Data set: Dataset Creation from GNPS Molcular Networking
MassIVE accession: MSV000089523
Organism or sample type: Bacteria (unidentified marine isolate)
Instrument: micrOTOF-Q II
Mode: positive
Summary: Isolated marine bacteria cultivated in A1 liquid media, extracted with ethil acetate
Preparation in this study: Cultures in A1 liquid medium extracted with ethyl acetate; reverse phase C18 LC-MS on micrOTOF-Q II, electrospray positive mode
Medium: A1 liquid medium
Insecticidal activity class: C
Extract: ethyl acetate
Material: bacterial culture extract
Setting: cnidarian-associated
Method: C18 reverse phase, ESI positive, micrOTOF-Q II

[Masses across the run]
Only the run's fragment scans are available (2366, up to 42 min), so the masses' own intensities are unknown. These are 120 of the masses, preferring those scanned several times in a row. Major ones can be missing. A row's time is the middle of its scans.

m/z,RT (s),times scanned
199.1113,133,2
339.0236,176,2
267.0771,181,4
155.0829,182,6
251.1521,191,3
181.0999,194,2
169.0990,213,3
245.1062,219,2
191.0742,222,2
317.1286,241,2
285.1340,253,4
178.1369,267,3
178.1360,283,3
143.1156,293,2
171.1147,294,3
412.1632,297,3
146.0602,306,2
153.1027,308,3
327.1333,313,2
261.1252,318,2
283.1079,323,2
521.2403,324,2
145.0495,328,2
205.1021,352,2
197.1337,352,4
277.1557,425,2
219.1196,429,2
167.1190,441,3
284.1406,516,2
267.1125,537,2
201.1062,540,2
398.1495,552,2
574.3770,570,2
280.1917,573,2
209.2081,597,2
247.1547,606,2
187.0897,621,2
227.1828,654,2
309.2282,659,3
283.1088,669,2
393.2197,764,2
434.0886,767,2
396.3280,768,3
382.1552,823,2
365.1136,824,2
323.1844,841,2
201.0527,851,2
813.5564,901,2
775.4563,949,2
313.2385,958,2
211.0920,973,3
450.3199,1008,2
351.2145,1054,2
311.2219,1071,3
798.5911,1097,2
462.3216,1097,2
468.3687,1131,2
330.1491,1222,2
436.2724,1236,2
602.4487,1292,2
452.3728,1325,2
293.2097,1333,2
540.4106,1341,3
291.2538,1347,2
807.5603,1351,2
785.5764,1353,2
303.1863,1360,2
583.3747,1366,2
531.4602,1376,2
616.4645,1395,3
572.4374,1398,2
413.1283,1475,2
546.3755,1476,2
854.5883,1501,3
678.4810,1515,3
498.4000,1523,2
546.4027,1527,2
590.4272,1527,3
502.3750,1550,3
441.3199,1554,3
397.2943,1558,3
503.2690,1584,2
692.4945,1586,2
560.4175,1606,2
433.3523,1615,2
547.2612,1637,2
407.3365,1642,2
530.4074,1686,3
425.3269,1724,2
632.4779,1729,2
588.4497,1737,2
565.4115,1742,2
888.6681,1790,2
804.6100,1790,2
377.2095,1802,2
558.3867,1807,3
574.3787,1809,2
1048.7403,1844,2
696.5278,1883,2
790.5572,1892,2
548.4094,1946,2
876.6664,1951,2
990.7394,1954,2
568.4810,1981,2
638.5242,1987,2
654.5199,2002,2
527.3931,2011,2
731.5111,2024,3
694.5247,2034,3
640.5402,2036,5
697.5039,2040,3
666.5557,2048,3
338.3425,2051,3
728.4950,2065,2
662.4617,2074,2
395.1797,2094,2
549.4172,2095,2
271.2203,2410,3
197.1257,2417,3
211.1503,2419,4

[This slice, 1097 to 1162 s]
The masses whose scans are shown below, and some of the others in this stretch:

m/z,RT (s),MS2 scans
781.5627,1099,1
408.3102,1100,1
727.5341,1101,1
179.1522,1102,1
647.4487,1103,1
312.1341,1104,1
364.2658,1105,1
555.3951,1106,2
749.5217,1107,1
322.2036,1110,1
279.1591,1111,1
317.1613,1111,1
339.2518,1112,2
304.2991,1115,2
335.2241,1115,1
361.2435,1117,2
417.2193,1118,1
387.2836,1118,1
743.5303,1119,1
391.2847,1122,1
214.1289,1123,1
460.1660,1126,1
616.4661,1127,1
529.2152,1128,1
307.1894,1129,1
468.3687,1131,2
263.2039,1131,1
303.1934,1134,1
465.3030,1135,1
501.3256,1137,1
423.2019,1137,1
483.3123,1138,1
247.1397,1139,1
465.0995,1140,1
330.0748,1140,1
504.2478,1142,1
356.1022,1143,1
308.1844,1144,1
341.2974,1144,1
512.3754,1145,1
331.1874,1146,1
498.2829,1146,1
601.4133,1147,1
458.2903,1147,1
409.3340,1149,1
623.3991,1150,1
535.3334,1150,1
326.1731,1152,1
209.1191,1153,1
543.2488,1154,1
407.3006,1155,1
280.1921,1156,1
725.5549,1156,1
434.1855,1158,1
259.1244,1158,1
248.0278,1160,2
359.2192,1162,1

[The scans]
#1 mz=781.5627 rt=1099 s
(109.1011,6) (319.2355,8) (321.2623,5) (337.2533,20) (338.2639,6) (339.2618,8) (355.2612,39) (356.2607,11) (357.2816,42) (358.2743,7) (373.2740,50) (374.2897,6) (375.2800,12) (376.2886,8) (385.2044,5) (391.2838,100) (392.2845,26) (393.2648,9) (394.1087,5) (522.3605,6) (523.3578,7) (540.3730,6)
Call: Ion formula probably C48H77O8+. This ion alone may not settle the call.
Fragment ions:
- m/z 523.3578 C30H51O7+
- m/z 391.2838 C24H39O4+
- m/z 373.2740 C24H37O3+
- m/z 355.2612 C24H35O2+
- m/z 321.2623 C17H37O5+
- m/z 109.1011 C8H13+

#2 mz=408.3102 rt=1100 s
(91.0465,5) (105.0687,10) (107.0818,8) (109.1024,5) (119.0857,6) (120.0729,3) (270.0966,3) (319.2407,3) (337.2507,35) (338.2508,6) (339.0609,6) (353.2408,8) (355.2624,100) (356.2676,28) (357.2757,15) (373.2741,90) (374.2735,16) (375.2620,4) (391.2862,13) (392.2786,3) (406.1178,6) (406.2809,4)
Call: Likely formula C24H38O4 ([M+NH4]+, ion C24H42NO4+). Class: Steroids and steroid derivatives.
Fragment ions:
- m/z 373.2741 C24H37O3+ (H2O + NH3 lost)
- m/z 355.2624 C24H35O2+ (2 H2O + NH3 lost)
- m/z 337.2507 C24H33O+
- m/z 119.0857 C9H11+
- m/z 105.0687 C8H9+

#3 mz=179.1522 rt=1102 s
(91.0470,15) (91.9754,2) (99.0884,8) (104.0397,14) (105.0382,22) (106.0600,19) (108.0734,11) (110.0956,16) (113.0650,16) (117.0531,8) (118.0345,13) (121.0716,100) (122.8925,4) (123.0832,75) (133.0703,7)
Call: Small ions: 110.0956 C7H12N+.

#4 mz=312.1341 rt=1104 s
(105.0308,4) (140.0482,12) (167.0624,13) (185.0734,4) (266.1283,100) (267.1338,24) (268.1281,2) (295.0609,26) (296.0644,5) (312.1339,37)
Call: Likely formula C17H17N3O3 ([M+H]+, ion C17H18N3O3+).
Possible structures for C17H17N3O3 [M+H]+ (probability):
- CC(C)C(NC(=O)c1cc2c(cn1)[nH]c1ccccc12)C(=O)O, p=0.46
- other, p=0.54
Fragment ions:
- m/z 312.1339 precursor
- m/z 266.1283 C16H16N3O+ (CH2O2 lost)
- m/z 140.0482 C10H6N+

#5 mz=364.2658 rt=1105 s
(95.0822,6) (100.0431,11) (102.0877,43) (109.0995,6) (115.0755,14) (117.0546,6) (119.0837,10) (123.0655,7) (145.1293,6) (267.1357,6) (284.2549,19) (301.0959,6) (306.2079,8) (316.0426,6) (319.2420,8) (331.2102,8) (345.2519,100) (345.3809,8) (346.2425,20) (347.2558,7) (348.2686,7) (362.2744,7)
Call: Small ions: 117.0546 C5H9O3+, 115.0755 C6H11O2+.

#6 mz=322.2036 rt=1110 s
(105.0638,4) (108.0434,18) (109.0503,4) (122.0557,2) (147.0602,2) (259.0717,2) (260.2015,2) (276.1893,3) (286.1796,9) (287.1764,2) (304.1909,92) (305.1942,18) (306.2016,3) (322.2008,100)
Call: Neutral losses: H2O to 304.1909. Ranked ion formulas (unconfirmed): C18H28NO4+ 0.91. The first would be C18H27NO4 as [M+H]+. Assuming C18H28NO4+: fragment formulas: 304.1909 C18H26NO3+, 286.1796 C18H24NO2+, 108.0434 C6H6NO+.

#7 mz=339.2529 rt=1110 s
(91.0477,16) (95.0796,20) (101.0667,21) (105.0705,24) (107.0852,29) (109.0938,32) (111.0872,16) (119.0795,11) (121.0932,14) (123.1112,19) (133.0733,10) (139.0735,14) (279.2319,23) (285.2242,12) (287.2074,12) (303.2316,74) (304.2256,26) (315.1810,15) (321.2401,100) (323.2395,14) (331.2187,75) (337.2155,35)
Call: Ion formula probably C20H35O4+. Much of the strong signal is not assigned to this ion.

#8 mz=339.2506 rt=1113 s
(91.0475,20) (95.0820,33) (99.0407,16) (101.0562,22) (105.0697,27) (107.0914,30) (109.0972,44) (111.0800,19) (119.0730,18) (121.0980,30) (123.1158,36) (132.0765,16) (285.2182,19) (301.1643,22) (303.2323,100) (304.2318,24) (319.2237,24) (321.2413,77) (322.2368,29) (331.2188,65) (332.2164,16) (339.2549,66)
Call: Small ions: 123.1158 C9H15+, 105.0697 C8H9+.

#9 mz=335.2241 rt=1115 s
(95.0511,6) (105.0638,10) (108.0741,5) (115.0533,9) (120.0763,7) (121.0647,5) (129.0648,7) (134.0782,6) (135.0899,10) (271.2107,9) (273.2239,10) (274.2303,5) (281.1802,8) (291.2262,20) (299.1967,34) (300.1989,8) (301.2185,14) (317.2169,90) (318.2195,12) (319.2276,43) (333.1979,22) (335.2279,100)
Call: Small ions: 129.0648 C5H9N2O2+, 121.0647 C8H9O+, 115.0533 C9H7+.

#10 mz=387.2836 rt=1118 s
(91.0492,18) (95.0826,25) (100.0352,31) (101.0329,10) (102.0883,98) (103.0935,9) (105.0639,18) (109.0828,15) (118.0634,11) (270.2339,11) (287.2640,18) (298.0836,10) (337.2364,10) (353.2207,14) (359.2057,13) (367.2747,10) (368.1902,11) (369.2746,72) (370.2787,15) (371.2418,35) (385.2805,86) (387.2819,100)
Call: Unassigned.

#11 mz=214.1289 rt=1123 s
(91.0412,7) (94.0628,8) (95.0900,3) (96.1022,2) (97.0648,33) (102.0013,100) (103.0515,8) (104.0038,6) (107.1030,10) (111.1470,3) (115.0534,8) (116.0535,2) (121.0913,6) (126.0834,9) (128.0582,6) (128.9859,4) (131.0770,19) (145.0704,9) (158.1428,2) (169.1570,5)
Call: Unknown.

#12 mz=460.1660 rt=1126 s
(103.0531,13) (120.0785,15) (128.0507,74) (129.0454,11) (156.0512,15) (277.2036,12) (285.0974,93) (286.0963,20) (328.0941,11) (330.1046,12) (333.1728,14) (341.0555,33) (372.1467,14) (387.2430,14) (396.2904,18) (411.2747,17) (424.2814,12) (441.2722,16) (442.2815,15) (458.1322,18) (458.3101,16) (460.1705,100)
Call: Small ions: 103.0531 C8H7+.

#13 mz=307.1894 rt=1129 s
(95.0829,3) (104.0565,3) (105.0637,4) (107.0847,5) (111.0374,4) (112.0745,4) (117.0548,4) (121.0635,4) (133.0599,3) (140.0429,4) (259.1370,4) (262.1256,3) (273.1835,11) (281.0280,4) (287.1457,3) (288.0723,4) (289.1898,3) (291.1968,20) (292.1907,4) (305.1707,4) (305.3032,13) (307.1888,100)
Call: Small ions: 117.0548 C5H9O3+, 107.0847 C8H11+.

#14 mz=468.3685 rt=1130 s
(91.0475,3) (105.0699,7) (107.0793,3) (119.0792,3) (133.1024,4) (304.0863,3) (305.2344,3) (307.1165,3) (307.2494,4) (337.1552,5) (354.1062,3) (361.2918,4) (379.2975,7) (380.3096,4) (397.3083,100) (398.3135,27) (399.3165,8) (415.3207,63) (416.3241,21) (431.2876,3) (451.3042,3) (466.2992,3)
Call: Likely formula C27H46O5 ([M+NH4]+, ion C27H50NO5+). Class: Steroids and steroid derivatives.
Possible structures for C27H46O5 [M+NH4]+ (probability):
- 1beta,3alpha,7alpha-trihydroxy-5beta-cholestan-26-oic acid, CC(CCCC(C)C1CCC2C3C(O)CC4CC(O)CC(O)C4(C)C3CCC12C)C(=O)O, p=0.04
- CCC1C(O)C2C(CC(O)C3(C)C(C(C)CC(C)C(=O)O)CCC23)C2(C)CCC(O)CC12, p=0.04
- 3alpha,7alpha,24-trihydroxy-5beta-cholestan-26-oic acid, CC(CCC(O)C(C)C(=O)O)C1CCC2C3C(O)CC4CC(O)CCC4(C)C3CCC12C, p=0.03
- other, p=0.89
Fragment ions:
- m/z 415.3207 C27H43O3+ (2 H2O + NH3 lost)
- m/z 397.3083 C27H41O2+
- m/z 379.2975 C27H39O+
- m/z 361.2918 C20H41O5+
- m/z 105.0699 C8H9+

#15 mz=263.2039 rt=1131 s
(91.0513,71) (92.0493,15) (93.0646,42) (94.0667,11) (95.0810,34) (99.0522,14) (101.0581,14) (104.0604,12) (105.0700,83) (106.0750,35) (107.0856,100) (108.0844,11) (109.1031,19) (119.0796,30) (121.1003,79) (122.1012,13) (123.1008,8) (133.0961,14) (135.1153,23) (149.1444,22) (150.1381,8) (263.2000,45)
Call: Ion formula probably C17H27O2+. Much of the strong signal is not assigned to this ion.

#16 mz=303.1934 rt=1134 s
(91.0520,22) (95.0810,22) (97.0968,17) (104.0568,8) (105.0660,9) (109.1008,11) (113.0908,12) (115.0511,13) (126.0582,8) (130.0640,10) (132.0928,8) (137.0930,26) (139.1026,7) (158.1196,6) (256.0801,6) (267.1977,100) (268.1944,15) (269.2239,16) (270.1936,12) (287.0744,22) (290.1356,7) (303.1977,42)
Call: Small ions: 109.1008 C8H13+.

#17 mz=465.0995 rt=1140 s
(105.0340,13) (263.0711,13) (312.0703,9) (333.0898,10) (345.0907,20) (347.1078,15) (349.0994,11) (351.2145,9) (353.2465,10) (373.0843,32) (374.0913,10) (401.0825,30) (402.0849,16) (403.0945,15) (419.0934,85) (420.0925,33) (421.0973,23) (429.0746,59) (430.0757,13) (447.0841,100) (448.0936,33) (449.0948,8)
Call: Ion formula probably C28H17O7+.
Fragment ions:
- m/z 448.0936 C28H16O6+•
- m/z 447.0841 C28H15O6+ (H2O lost)
- m/z 403.0945 C27H15O4+ (CH2O3 lost)
- m/z 402.0849 C27H14O4+•
- m/z 374.0913 C26H14O3+•
- m/z 345.0907 C25H13O2+
- m/z 333.0898 C24H13O2+
- m/z 105.0340 C7H5O+

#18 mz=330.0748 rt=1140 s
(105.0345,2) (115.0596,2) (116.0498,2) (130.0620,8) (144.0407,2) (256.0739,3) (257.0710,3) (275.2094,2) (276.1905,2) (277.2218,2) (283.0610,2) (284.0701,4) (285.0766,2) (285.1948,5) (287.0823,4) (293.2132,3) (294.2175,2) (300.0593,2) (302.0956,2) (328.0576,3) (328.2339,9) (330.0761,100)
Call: Small ions: 116.0498 C8H6N+.

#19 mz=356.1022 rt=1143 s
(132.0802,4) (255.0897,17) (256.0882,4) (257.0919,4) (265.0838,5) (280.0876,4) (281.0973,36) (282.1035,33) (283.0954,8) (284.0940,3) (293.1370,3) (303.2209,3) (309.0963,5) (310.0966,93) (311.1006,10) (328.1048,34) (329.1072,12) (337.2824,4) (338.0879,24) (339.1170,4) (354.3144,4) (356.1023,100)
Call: Likely formula C21H13N3O3 ([M+H]+, ion C21H14N3O3+).
Possible structures for C21H13N3O3 [M+H]+ (probability):
- O=C(O)c1cc2c([nH]c3ccccc32)c(=O)c(-c2c[nH]c3ccccc23)n1, p=0.33
- Pityriacitrin B, O=C(O)c1cc2c([nH]c3ccccc32)c(C(=O)c2c[nH]c3ccccc23)n1, p=0.04
- other, p=0.63
Fragment ions:
- m/z 356.1023 precursor
- m/z 328.1048 C20H14N3O2+ (CO lost)
- m/z 310.0966 C20H12N3O+ (CH2O2 lost)
- m/z 255.0897 C18H11N2+

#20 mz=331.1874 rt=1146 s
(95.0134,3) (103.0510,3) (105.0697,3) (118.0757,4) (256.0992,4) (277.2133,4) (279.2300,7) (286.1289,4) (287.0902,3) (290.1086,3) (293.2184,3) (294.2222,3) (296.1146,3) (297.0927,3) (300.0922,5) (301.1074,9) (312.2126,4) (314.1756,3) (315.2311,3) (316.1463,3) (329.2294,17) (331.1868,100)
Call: Small ions: 105.0697 C8H9+.

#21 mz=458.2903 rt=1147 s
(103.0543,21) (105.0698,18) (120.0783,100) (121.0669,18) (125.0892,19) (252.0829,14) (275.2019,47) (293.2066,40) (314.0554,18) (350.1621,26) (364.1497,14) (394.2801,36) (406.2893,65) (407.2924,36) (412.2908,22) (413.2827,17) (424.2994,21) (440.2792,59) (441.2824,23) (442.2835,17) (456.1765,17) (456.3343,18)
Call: Neutral losses: H2S to 424.2994. Small ions: 105.0698 C8H9+, 103.0543 C8H7+.

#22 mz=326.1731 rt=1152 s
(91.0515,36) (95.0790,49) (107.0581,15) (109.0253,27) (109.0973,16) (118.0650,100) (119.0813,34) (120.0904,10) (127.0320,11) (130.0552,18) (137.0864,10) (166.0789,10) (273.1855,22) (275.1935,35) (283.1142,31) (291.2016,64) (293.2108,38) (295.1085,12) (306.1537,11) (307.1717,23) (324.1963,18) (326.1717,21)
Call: Small ions: 118.0650 C8H8N+.

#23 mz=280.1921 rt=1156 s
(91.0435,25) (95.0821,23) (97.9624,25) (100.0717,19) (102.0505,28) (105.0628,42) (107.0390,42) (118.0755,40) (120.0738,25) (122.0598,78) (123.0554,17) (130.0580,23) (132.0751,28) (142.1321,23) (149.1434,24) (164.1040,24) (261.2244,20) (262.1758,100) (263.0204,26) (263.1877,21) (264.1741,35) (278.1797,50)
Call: Ion formula probably C16H26NO3+. Much of the strong signal is not assigned to this ion.

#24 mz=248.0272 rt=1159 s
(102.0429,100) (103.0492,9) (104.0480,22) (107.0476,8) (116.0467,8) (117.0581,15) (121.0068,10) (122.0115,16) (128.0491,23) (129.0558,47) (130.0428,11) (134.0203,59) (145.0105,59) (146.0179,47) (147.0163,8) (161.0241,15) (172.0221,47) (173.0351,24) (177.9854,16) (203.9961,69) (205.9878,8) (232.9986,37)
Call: Not annotated.

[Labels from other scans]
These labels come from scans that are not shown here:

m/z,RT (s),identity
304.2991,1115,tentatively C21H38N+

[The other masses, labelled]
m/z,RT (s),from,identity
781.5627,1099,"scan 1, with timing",probably [2M+H]+ of the molecule that gives 408.3102 (C24H38O4)
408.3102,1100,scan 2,probably C24H38O4 [M+NH4]+
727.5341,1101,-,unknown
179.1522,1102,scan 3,unknown
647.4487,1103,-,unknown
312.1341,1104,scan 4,probably C17H17N3O3 [M+H]+
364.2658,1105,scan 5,unknown
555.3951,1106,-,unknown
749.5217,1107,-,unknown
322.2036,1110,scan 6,unknown
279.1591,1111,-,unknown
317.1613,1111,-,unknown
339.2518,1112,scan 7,tentatively C20H35O4+ (the spectrum may be mixed)
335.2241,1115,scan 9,unknown
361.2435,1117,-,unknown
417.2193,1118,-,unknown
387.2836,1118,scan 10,unknown
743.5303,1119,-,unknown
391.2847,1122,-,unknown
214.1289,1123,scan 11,unknown
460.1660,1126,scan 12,unknown
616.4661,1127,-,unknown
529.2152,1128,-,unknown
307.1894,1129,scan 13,unknown
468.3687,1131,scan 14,probably C27H46O5 [M+NH4]+
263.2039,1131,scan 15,tentatively C17H27O2+ (the spectrum may be mixed)
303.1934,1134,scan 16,unknown
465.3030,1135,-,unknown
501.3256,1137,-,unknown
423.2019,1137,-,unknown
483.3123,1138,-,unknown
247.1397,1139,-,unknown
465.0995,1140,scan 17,tentatively C28H17O7+
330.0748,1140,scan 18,unknown
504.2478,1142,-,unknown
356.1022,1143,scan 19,probably C21H13N3O3 [M+H]+
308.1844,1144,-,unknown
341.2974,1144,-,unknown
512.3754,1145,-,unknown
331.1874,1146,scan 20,unknown
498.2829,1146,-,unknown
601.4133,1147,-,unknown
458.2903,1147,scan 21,unknown
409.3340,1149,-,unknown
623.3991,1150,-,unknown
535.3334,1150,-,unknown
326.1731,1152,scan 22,unknown
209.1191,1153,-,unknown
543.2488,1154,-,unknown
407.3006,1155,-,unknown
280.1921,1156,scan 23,tentatively C16H26NO3+ (the spectrum may be mixed)
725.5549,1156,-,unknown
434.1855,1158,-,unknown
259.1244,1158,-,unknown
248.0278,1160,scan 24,unknown
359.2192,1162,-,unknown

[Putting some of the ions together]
- At 1100 s, 2 masses probably come from one molecule, C24H38O4: 408.3102 [M+NH4]+ and 781.5627 [2M+H]+.